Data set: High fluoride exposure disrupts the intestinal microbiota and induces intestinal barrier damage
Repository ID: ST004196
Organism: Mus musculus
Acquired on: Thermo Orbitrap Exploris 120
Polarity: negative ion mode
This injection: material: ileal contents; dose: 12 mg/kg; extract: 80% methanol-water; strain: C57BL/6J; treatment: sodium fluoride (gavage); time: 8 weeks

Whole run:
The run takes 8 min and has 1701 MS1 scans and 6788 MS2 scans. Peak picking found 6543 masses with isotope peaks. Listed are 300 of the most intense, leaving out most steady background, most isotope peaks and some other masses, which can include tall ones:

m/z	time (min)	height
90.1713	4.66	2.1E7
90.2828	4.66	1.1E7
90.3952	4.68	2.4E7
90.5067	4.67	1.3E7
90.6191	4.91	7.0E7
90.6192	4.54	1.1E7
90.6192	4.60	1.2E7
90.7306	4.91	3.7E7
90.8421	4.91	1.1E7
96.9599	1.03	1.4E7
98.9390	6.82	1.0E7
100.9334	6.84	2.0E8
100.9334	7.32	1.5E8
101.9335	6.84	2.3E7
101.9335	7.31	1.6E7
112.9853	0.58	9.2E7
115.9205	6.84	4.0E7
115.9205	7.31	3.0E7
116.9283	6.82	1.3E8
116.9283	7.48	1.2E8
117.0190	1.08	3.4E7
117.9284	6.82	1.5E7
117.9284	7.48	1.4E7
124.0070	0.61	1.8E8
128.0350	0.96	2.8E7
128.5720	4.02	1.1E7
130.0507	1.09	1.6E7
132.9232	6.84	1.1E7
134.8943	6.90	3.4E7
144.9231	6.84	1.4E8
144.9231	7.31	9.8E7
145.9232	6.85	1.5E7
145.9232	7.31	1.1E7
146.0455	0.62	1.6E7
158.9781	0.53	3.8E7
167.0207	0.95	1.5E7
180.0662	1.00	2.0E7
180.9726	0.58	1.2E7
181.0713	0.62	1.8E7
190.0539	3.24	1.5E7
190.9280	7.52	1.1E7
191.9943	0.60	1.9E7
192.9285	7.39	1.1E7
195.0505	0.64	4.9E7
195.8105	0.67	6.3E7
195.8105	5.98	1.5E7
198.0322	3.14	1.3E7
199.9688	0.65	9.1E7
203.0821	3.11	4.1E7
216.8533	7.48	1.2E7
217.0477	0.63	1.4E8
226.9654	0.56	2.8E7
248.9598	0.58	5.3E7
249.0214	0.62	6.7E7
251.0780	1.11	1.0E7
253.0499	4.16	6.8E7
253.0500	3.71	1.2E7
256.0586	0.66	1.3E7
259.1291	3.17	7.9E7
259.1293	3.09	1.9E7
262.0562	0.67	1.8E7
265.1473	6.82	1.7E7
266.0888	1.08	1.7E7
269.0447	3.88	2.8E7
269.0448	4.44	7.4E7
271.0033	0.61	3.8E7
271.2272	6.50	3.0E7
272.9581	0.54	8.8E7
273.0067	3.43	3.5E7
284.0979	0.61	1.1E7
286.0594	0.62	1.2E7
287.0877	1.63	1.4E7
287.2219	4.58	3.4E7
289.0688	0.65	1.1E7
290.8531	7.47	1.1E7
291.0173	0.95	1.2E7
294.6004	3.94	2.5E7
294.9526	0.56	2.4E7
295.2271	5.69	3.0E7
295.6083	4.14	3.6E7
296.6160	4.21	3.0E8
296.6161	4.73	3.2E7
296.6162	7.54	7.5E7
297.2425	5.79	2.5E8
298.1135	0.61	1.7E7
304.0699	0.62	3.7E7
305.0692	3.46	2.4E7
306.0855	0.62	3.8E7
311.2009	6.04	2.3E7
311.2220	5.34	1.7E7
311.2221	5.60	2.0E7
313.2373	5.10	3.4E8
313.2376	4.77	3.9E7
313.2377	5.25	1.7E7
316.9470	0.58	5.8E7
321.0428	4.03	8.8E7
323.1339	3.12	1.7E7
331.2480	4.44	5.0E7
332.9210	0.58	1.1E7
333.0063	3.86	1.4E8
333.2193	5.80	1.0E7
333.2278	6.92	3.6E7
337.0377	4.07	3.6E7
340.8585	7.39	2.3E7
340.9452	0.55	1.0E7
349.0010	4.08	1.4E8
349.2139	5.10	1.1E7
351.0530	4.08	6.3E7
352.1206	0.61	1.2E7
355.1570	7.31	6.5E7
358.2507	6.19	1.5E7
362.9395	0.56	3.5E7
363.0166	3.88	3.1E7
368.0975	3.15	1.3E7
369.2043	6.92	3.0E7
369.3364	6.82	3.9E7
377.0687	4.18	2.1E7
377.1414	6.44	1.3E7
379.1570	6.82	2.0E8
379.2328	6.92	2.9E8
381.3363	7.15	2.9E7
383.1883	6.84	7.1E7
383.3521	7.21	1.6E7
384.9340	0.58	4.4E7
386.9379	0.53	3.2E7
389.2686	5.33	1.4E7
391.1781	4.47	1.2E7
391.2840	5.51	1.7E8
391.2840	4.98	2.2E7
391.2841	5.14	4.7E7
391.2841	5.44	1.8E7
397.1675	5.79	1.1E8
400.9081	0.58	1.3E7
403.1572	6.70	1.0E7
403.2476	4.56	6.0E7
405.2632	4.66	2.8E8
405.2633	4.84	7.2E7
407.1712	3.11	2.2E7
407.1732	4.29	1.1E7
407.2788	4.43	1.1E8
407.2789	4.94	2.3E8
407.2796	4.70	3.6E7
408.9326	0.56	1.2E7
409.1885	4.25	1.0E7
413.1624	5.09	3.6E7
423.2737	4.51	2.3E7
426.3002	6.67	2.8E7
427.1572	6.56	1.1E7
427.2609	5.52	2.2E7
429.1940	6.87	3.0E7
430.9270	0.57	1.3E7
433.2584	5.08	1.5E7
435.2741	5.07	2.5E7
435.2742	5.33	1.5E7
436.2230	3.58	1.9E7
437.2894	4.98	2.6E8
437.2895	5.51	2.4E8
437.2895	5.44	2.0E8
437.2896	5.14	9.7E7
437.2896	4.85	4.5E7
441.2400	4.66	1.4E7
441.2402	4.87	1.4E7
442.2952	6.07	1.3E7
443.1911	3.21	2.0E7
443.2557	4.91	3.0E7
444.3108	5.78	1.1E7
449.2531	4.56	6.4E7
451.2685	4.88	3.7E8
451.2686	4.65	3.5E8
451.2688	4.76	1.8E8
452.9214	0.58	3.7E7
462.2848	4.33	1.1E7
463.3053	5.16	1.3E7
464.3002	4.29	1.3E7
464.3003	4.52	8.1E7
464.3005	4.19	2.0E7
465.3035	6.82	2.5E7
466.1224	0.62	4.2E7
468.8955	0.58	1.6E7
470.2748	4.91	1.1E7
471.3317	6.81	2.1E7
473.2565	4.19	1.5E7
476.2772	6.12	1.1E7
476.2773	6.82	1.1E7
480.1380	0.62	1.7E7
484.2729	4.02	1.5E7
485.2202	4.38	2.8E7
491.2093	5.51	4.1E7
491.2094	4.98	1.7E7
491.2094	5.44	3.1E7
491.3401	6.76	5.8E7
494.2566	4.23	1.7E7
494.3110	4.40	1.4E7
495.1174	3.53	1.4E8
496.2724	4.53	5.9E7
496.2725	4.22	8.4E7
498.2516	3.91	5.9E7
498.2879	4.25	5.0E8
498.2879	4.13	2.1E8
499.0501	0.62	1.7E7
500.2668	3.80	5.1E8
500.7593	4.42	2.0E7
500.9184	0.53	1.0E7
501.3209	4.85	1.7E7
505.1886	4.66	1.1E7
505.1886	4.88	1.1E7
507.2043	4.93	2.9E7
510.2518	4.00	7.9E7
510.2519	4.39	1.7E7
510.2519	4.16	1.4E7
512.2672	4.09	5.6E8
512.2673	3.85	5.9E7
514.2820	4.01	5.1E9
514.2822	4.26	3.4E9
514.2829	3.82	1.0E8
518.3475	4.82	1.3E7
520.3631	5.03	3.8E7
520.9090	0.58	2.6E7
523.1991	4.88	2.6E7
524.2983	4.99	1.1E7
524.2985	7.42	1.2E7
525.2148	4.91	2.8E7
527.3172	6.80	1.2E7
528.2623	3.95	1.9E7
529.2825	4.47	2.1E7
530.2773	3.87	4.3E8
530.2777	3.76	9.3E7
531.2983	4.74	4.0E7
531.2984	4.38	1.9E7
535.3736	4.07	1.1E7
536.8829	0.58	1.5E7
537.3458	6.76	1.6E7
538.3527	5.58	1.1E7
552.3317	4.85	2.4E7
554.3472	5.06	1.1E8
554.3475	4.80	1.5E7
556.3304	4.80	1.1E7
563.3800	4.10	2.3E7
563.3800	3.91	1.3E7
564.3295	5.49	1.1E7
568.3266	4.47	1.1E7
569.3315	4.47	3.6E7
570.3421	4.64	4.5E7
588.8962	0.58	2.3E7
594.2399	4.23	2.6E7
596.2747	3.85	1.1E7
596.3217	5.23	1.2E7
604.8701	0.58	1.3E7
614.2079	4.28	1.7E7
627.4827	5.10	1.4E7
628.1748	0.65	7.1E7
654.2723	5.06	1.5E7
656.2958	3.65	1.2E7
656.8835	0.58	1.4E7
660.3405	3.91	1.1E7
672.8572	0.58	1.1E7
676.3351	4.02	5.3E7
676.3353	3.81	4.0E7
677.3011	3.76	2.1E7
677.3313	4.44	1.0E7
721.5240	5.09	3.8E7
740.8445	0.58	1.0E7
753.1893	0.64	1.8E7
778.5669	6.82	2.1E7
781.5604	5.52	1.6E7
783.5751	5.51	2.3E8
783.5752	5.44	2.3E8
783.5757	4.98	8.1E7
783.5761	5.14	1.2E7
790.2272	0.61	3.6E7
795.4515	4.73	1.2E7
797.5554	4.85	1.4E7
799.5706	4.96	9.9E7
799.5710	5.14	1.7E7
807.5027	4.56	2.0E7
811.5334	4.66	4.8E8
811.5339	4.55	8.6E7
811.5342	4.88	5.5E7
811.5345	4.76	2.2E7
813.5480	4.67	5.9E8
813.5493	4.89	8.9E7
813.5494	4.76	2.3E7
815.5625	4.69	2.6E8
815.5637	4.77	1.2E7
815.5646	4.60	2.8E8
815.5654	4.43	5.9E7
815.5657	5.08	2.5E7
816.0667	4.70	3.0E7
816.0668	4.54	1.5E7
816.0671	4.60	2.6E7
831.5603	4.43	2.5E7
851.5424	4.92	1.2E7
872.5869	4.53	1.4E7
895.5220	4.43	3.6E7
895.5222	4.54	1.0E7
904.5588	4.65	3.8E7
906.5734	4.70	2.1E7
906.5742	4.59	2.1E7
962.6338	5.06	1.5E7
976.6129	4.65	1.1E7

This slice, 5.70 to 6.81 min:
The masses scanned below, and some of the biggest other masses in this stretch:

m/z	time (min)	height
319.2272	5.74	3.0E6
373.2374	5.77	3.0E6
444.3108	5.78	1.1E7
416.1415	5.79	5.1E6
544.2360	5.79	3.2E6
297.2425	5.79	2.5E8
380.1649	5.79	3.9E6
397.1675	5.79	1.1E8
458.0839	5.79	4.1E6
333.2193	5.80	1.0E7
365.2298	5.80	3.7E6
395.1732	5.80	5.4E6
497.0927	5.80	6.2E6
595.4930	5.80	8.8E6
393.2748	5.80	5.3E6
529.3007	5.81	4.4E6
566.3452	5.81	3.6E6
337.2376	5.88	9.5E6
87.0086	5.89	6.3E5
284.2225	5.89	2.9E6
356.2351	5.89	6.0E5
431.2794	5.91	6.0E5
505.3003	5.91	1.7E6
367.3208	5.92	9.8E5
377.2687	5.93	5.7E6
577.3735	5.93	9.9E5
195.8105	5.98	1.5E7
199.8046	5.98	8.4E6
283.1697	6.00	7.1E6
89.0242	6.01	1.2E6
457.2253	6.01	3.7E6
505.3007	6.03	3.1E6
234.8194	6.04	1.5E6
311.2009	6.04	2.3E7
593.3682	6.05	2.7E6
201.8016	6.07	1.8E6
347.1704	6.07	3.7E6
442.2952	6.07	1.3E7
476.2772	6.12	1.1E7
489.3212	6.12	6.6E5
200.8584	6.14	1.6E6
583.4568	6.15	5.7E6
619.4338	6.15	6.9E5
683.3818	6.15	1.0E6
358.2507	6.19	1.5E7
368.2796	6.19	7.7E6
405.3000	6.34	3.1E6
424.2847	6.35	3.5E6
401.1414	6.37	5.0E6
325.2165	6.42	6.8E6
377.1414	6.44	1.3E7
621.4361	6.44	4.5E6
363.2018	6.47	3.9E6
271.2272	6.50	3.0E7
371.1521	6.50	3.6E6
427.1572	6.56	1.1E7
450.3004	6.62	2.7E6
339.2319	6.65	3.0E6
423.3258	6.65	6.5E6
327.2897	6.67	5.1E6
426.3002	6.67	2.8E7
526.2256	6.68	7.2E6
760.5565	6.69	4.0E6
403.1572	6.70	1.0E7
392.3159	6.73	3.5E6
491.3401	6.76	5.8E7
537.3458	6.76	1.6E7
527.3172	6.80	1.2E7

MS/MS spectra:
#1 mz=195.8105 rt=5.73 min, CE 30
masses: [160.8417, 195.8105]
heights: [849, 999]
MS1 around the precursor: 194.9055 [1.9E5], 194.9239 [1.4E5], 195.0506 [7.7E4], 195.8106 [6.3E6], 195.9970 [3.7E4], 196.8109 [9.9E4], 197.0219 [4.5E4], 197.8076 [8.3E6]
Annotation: Reads as inorganic or metal-containing ion. A better scan would help confirm this. Confidence 0.71.

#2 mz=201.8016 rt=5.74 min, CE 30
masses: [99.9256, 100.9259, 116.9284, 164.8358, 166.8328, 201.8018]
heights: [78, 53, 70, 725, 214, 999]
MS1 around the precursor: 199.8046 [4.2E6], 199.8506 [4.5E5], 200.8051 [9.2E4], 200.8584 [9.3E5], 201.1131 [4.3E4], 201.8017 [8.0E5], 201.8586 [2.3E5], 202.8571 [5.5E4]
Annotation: Reads as inorganic or metal-containing ion. Confidence 0.80.

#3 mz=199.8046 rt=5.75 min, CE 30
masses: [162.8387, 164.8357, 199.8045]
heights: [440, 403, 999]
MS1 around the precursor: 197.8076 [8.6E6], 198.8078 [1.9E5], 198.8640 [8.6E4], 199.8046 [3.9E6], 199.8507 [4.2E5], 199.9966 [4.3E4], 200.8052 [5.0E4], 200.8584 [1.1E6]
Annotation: Reads as inorganic or metal-containing ion. A better scan would help confirm this. Confidence 0.78.

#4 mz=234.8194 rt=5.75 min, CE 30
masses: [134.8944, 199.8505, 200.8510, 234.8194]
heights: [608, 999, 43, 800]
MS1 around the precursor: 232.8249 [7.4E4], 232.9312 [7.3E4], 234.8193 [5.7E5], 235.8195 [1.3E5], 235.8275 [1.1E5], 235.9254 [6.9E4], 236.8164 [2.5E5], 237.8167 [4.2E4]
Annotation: Reads as inorganic or metal-containing ion. Confidence 0.80.

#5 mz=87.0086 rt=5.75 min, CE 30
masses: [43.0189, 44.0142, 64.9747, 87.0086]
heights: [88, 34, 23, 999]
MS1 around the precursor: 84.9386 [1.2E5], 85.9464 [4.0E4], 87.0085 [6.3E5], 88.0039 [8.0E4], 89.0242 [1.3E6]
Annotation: The ion is C3H3O3-. Confidence 1.00.
Annotated peaks: 43.0189 C2H3O- (loss of CO2); 87.0086 precursor

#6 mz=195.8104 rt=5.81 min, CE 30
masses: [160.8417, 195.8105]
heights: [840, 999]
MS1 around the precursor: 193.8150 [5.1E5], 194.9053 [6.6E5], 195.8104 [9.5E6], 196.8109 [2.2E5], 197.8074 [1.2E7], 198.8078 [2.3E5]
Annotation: Reads as inorganic or metal-containing ion. A better scan would help confirm this. Confidence 0.75.

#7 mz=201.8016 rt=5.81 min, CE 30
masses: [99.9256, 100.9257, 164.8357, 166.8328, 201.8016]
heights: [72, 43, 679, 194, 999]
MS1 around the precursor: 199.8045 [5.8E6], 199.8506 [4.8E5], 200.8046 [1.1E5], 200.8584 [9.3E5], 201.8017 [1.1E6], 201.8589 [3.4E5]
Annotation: Reads as inorganic or metal-containing ion. Confidence 0.80.

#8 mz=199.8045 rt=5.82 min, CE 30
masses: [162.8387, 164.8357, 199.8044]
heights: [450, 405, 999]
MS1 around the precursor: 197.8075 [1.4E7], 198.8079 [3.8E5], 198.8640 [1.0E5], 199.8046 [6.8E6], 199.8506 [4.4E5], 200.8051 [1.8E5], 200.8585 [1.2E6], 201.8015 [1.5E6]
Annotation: Reads as inorganic or metal-containing ion. A better scan would help confirm this. Confidence 0.78.

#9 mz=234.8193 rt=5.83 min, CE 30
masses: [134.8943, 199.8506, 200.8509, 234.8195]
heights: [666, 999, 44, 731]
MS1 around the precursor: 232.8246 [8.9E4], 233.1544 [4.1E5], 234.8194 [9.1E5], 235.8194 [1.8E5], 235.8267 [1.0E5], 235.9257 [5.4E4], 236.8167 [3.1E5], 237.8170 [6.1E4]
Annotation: Reads as inorganic or metal-containing ion. Confidence 0.80.

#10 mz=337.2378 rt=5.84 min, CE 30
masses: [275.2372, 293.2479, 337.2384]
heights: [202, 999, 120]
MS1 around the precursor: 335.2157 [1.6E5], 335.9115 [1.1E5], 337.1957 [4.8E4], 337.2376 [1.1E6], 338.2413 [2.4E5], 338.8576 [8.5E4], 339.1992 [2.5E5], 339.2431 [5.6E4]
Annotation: Likely formula C20H34O4 ([M-H]-, ion C20H33O4-). Confidence 0.99.
Annotated peaks: 275.2372 C19H31O- (loss of CH2O3); 293.2479 C19H33O2- (loss of CO2); 337.2384 precursor

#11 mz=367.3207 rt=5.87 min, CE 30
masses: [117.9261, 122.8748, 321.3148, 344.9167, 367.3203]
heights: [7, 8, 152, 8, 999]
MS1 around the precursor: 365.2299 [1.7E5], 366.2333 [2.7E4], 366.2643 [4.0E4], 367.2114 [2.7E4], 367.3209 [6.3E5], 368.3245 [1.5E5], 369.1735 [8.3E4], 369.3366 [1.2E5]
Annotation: The ion is C23H43O3-. Confidence 0.99. Likely class: Fatty Acyls.
Annotated peaks: 321.3148 C22H41O- (loss of CH2O2); 367.3203 precursor

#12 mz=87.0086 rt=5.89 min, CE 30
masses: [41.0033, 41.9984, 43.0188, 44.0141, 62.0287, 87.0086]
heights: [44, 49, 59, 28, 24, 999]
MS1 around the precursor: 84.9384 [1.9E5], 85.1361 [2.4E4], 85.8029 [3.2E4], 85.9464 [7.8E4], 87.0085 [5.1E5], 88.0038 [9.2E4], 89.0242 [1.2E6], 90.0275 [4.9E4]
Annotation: The ion is C3H3O3-. Confidence 0.99.
Annotated peaks: 41.0033 C2HO- (loss of CH2O2); 43.0188 C2H3O- (loss of CO2); 87.0086 precursor

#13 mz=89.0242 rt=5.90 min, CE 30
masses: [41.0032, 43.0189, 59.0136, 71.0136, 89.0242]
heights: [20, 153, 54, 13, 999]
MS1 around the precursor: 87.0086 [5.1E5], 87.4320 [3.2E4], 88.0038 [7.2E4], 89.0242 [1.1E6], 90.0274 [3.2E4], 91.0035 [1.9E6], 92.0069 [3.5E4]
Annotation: The ion is C3H5O3-. Possibly formed in the source. Confidence 1.00.
Annotated peaks: 41.0032 C2HO- (loss of CH4O2); 43.0189 C2H3O- (loss of CH2O2); 59.0136 C2H3O2- (loss of CH2O); 71.0136 C3H3O2- (loss of H2O); 89.0242 precursor

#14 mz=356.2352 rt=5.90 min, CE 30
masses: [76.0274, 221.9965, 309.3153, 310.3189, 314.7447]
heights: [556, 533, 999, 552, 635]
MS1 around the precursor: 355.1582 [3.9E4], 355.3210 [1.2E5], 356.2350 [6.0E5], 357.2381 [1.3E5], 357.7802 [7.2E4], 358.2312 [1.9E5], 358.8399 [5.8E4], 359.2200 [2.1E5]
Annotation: Best ion formula, uncertain: C20H35ClNO2-. Another ion of the same compound would help confirm this.

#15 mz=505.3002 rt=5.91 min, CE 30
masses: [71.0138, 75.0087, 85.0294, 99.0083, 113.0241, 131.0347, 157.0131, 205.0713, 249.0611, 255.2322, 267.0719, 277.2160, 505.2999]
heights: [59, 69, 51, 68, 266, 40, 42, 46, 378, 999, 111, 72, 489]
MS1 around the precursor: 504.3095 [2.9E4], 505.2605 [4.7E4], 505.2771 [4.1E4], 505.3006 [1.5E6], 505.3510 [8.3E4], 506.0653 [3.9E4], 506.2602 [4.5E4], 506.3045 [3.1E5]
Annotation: The ion is C25H45O10-. Confidence 0.99.
Annotated peaks: 71.0138 C3H3O2-; 75.0087 C2H3O3-; 85.0294 C4H5O2-; 99.0083 C4H3O3-; 113.0241 C5H5O3-; 131.0347 C5H7O4-; 157.0131 C6H5O5-; 205.0713 C8H13O6-; 249.0611 C9H13O8-; 255.2322 C16H31O2-; 267.0719 C9H15O9-; 277.2160 C18H29O2-; 505.2999 precursor

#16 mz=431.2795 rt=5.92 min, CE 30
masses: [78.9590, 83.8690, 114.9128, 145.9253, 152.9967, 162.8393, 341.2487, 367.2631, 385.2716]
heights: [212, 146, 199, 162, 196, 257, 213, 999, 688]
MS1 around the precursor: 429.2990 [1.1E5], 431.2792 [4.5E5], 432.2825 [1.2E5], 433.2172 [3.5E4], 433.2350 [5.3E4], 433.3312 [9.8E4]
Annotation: The ion is C26H39O5-.

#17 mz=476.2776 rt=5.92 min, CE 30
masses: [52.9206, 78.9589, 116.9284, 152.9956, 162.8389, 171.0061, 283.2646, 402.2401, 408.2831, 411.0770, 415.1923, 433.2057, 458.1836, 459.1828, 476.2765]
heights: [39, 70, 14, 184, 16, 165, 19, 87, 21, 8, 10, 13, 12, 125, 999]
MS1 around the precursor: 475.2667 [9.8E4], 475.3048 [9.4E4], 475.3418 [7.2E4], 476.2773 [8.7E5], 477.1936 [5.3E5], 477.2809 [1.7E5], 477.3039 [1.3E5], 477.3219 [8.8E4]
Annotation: The ion is C23H43NO7P-. Confidence 0.91. Likely class: Glycerophospholipids.
Annotated peaks: 78.9589 O3P-; 152.9956 C3H6O5P-; 171.0061 C3H8O6P-; 402.2401 C20H37NO5P- (loss of C3H6O2); 476.2765 precursor

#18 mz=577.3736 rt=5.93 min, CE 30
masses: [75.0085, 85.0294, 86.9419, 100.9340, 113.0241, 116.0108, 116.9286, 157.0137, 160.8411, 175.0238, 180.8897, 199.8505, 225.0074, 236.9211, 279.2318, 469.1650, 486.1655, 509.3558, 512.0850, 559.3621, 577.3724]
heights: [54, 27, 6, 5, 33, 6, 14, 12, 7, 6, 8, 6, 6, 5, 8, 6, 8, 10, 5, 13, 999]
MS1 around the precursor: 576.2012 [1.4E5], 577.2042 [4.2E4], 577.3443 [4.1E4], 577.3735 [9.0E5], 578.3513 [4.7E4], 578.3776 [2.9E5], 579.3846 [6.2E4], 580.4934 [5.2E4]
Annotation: Likely formula C33H54O8 ([M-H]-, ion C33H53O8-). Confidence 0.92. Likely class: Steroids and steroid derivatives.
Annotated peaks: 75.0085 C2H3O3-; 85.0294 C4H5O2-; 113.0241 C5H5O3-; 157.0137 C6H5O5-; 175.0238 C6H7O6-; 279.2318 C18H31O2-; 559.3621 C33H51O7- (loss of H2O); 577.3724 precursor
Structure candidates for C33H54O8 [M-H]-, most likely first: CC(C)CC(=O)CC(C)C1CCC2C3CCC4CC(OC5OC(C(=O)O)C(O)C(O)C5O)CCC4(C)C3CCC12C (0.05); CC(CCCC(C)(C)O)C1CCC2C3CC=C4CC(OC5OC(C(=O)O)C(O)C(O)C5O)CCC4(C)C3CCC12C (in silico) (0.05); something else (0.90)

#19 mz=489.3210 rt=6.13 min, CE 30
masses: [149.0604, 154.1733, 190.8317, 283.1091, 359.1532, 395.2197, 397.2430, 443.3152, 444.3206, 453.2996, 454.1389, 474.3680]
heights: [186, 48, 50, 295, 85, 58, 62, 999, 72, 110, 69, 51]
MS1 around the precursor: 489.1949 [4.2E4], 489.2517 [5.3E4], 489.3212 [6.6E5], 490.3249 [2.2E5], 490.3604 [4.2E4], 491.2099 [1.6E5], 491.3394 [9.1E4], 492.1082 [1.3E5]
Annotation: Best ion formula, uncertain: C29H45O6-. Confidence 0.80.
Annotated peaks: 149.0604 C9H9O2-; 443.3152 C28H43O4- (loss of CH2O2); 453.2996 C29H41O4- (loss of 2 H2O)

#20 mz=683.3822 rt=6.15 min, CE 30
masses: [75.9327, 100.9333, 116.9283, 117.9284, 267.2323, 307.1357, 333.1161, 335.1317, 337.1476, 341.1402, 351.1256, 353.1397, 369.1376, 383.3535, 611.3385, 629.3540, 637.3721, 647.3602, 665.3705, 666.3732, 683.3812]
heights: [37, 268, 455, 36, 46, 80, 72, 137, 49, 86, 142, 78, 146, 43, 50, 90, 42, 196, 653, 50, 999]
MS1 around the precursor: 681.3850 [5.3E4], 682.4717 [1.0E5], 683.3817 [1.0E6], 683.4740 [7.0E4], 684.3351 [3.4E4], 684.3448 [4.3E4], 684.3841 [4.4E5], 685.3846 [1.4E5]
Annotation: Losses from the precursor: H2O to 665.3705, 2 H2O to 647.3602.

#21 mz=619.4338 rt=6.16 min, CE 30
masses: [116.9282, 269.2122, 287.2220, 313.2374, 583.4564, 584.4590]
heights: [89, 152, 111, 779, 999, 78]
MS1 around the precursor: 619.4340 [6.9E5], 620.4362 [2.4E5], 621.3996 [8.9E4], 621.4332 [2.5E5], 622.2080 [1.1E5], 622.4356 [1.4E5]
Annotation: Best ion formula, uncertain: C34H64ClO7-. Another ion of the same compound would help confirm this. Confidence 0.61.
Annotated peaks: 269.2122 C16H29O3-; 287.2220 C16H31O4-; 313.2374 C18H33O4-; 583.4564 C34H63O7- (loss of HCl)

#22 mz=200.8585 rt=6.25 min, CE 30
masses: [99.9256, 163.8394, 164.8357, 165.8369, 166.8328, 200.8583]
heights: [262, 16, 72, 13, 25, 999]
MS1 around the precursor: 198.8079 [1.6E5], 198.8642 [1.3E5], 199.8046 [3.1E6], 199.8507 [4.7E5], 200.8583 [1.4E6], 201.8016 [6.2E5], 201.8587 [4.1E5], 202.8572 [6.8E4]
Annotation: Reads as inorganic or metal-containing ion. Confidence 0.80.

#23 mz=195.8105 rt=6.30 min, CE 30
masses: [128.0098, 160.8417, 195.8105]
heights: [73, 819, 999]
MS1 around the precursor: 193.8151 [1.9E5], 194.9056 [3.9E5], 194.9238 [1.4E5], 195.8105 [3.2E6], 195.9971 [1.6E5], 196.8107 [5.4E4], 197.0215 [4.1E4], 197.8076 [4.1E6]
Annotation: Reads as inorganic or metal-containing ion. A better scan would help confirm this. Confidence 0.78.

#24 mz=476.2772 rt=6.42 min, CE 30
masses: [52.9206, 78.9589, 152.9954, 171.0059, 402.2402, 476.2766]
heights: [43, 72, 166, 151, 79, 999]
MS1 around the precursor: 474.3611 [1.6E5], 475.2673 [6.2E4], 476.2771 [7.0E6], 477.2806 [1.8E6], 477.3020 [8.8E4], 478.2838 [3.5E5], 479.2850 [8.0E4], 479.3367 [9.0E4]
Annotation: The ion is C23H43NO7P-. Confidence 0.99. Likely class: Glycerophospholipids.
Annotated peaks: 78.9589 O3P-; 152.9954 C3H6O5P-; 171.0059 C3H8O6P-; 402.2402 C20H37NO5P- (loss of C3H6O2); 476.2766 precursor

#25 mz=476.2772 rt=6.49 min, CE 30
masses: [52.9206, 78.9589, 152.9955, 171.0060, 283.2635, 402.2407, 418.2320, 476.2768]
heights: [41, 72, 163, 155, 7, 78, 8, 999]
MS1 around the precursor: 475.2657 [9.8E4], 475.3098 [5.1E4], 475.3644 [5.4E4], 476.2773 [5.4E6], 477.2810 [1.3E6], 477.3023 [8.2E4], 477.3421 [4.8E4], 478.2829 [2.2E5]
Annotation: The ion is C23H43NO7P-. Confidence 0.99. Likely class: Glycerophospholipids.
Annotated peaks: 78.9589 O3P-; 152.9955 C3H6O5P-; 171.0060 C3H8O6P-; 283.2635 C18H35O2- (loss of C5H8NO5P); 402.2407 C20H37NO5P- (loss of C3H6O2); 476.2768 precursor

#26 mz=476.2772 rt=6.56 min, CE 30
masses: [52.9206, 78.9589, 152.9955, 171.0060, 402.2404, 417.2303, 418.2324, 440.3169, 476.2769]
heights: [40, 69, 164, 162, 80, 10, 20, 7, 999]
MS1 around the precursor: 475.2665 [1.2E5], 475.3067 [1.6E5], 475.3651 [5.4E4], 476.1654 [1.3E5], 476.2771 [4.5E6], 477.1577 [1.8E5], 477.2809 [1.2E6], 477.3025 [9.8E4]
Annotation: The ion is C23H43NO7P-. Confidence 0.91. Likely class: Glycerophospholipids.
Annotated peaks: 78.9589 O3P-; 152.9955 C3H6O5P-; 171.0060 C3H8O6P-; 402.2404 C20H37NO5P- (loss of C3H6O2); 476.2769 precursor

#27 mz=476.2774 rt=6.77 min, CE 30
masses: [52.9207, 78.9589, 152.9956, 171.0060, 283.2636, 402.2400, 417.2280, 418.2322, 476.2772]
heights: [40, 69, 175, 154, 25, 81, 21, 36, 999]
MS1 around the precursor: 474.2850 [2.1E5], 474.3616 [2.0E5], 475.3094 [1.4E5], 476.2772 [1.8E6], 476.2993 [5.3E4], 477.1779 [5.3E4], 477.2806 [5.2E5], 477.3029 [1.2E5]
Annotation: The ion is C23H43NO7P-. Confidence 0.91.
Annotated peaks: 78.9589 O3P-; 152.9956 C3H6O5P-; 171.0060 C3H8O6P-; 283.2636 C18H35O2- (loss of C5H8NO5P); 402.2400 C20H37NO5P- (loss of C3H6O2); 417.2280 C20H36NO6P-•; 476.2772 precursor

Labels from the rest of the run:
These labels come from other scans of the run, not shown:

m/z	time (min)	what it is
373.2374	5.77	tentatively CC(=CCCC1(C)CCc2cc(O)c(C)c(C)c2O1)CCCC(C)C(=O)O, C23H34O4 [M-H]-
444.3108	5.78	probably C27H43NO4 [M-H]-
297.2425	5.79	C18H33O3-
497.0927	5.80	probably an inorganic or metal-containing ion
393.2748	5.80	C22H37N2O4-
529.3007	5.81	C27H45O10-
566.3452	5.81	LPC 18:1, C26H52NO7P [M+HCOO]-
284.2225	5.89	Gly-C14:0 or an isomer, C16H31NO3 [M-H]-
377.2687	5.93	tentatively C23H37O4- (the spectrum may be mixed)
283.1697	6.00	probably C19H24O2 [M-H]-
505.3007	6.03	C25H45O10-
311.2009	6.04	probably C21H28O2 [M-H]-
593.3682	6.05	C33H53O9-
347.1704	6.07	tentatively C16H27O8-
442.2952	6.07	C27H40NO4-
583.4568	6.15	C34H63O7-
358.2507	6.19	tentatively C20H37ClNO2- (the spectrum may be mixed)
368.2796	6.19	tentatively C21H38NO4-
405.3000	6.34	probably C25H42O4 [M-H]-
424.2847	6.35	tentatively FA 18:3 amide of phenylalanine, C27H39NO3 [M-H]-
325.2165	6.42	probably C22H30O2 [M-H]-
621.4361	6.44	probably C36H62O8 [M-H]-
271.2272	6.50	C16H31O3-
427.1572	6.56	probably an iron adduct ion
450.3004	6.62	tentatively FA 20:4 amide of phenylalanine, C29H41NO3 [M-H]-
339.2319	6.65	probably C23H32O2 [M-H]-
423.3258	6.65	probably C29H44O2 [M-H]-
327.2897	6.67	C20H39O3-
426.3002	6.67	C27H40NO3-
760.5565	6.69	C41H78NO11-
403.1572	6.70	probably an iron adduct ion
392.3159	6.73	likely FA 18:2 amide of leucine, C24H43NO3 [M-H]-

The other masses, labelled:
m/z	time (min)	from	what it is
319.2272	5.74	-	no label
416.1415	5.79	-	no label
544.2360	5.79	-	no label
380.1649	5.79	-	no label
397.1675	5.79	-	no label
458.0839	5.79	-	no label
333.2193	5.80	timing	probably [M+Cl]- of the molecule that gives 297.2425 (C18H34O3)
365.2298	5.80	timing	probably [M-H+HCOONa]- of the molecule that gives 297.2425 (C18H34O3)
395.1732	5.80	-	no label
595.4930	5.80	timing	probably [2M-H]- of the molecule that gives 297.2425 (C18H34O3)
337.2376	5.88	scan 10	probably C20H34O4 [M-H]-
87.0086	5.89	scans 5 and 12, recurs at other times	C3H3O3- (perhaps background, or a peak's tail)
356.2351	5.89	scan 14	tentatively C20H35ClNO2-
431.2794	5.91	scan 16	probably C26H39O5-
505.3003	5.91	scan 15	C25H45O10-
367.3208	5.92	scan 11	C23H43O3-
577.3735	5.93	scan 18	probably C33H54O8 [M-H]-
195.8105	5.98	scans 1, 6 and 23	probably an inorganic or metal-containing ion
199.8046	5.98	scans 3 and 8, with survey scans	probably an isotope peak of 197.8075
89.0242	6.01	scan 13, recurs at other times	C3H5O3- (perhaps background, or a peak's tail)
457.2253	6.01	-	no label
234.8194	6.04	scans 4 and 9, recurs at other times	probably an inorganic or metal-containing ion (perhaps background, or a peak's tail)
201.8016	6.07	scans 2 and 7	probably an inorganic or metal-containing ion
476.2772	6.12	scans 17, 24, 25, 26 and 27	C23H43NO7P-
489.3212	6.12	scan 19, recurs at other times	tentatively C29H45O6- (perhaps background, or a peak's tail)
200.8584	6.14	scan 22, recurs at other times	probably an inorganic or metal-containing ion (perhaps background, or a peak's tail)
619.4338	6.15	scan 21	tentatively C34H64ClO7-
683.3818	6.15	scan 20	no label
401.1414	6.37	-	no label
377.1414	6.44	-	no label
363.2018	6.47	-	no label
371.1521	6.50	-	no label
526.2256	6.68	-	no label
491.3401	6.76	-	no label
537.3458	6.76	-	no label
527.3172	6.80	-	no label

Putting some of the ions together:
- At 5.79 min, 4 masses probably come from one molecule, C18H34O3: 297.2425 [M-H]-, 333.2193 [M+Cl]-, 365.2298 [M-H+HCOONa]- and 595.4930 [2M-H]-.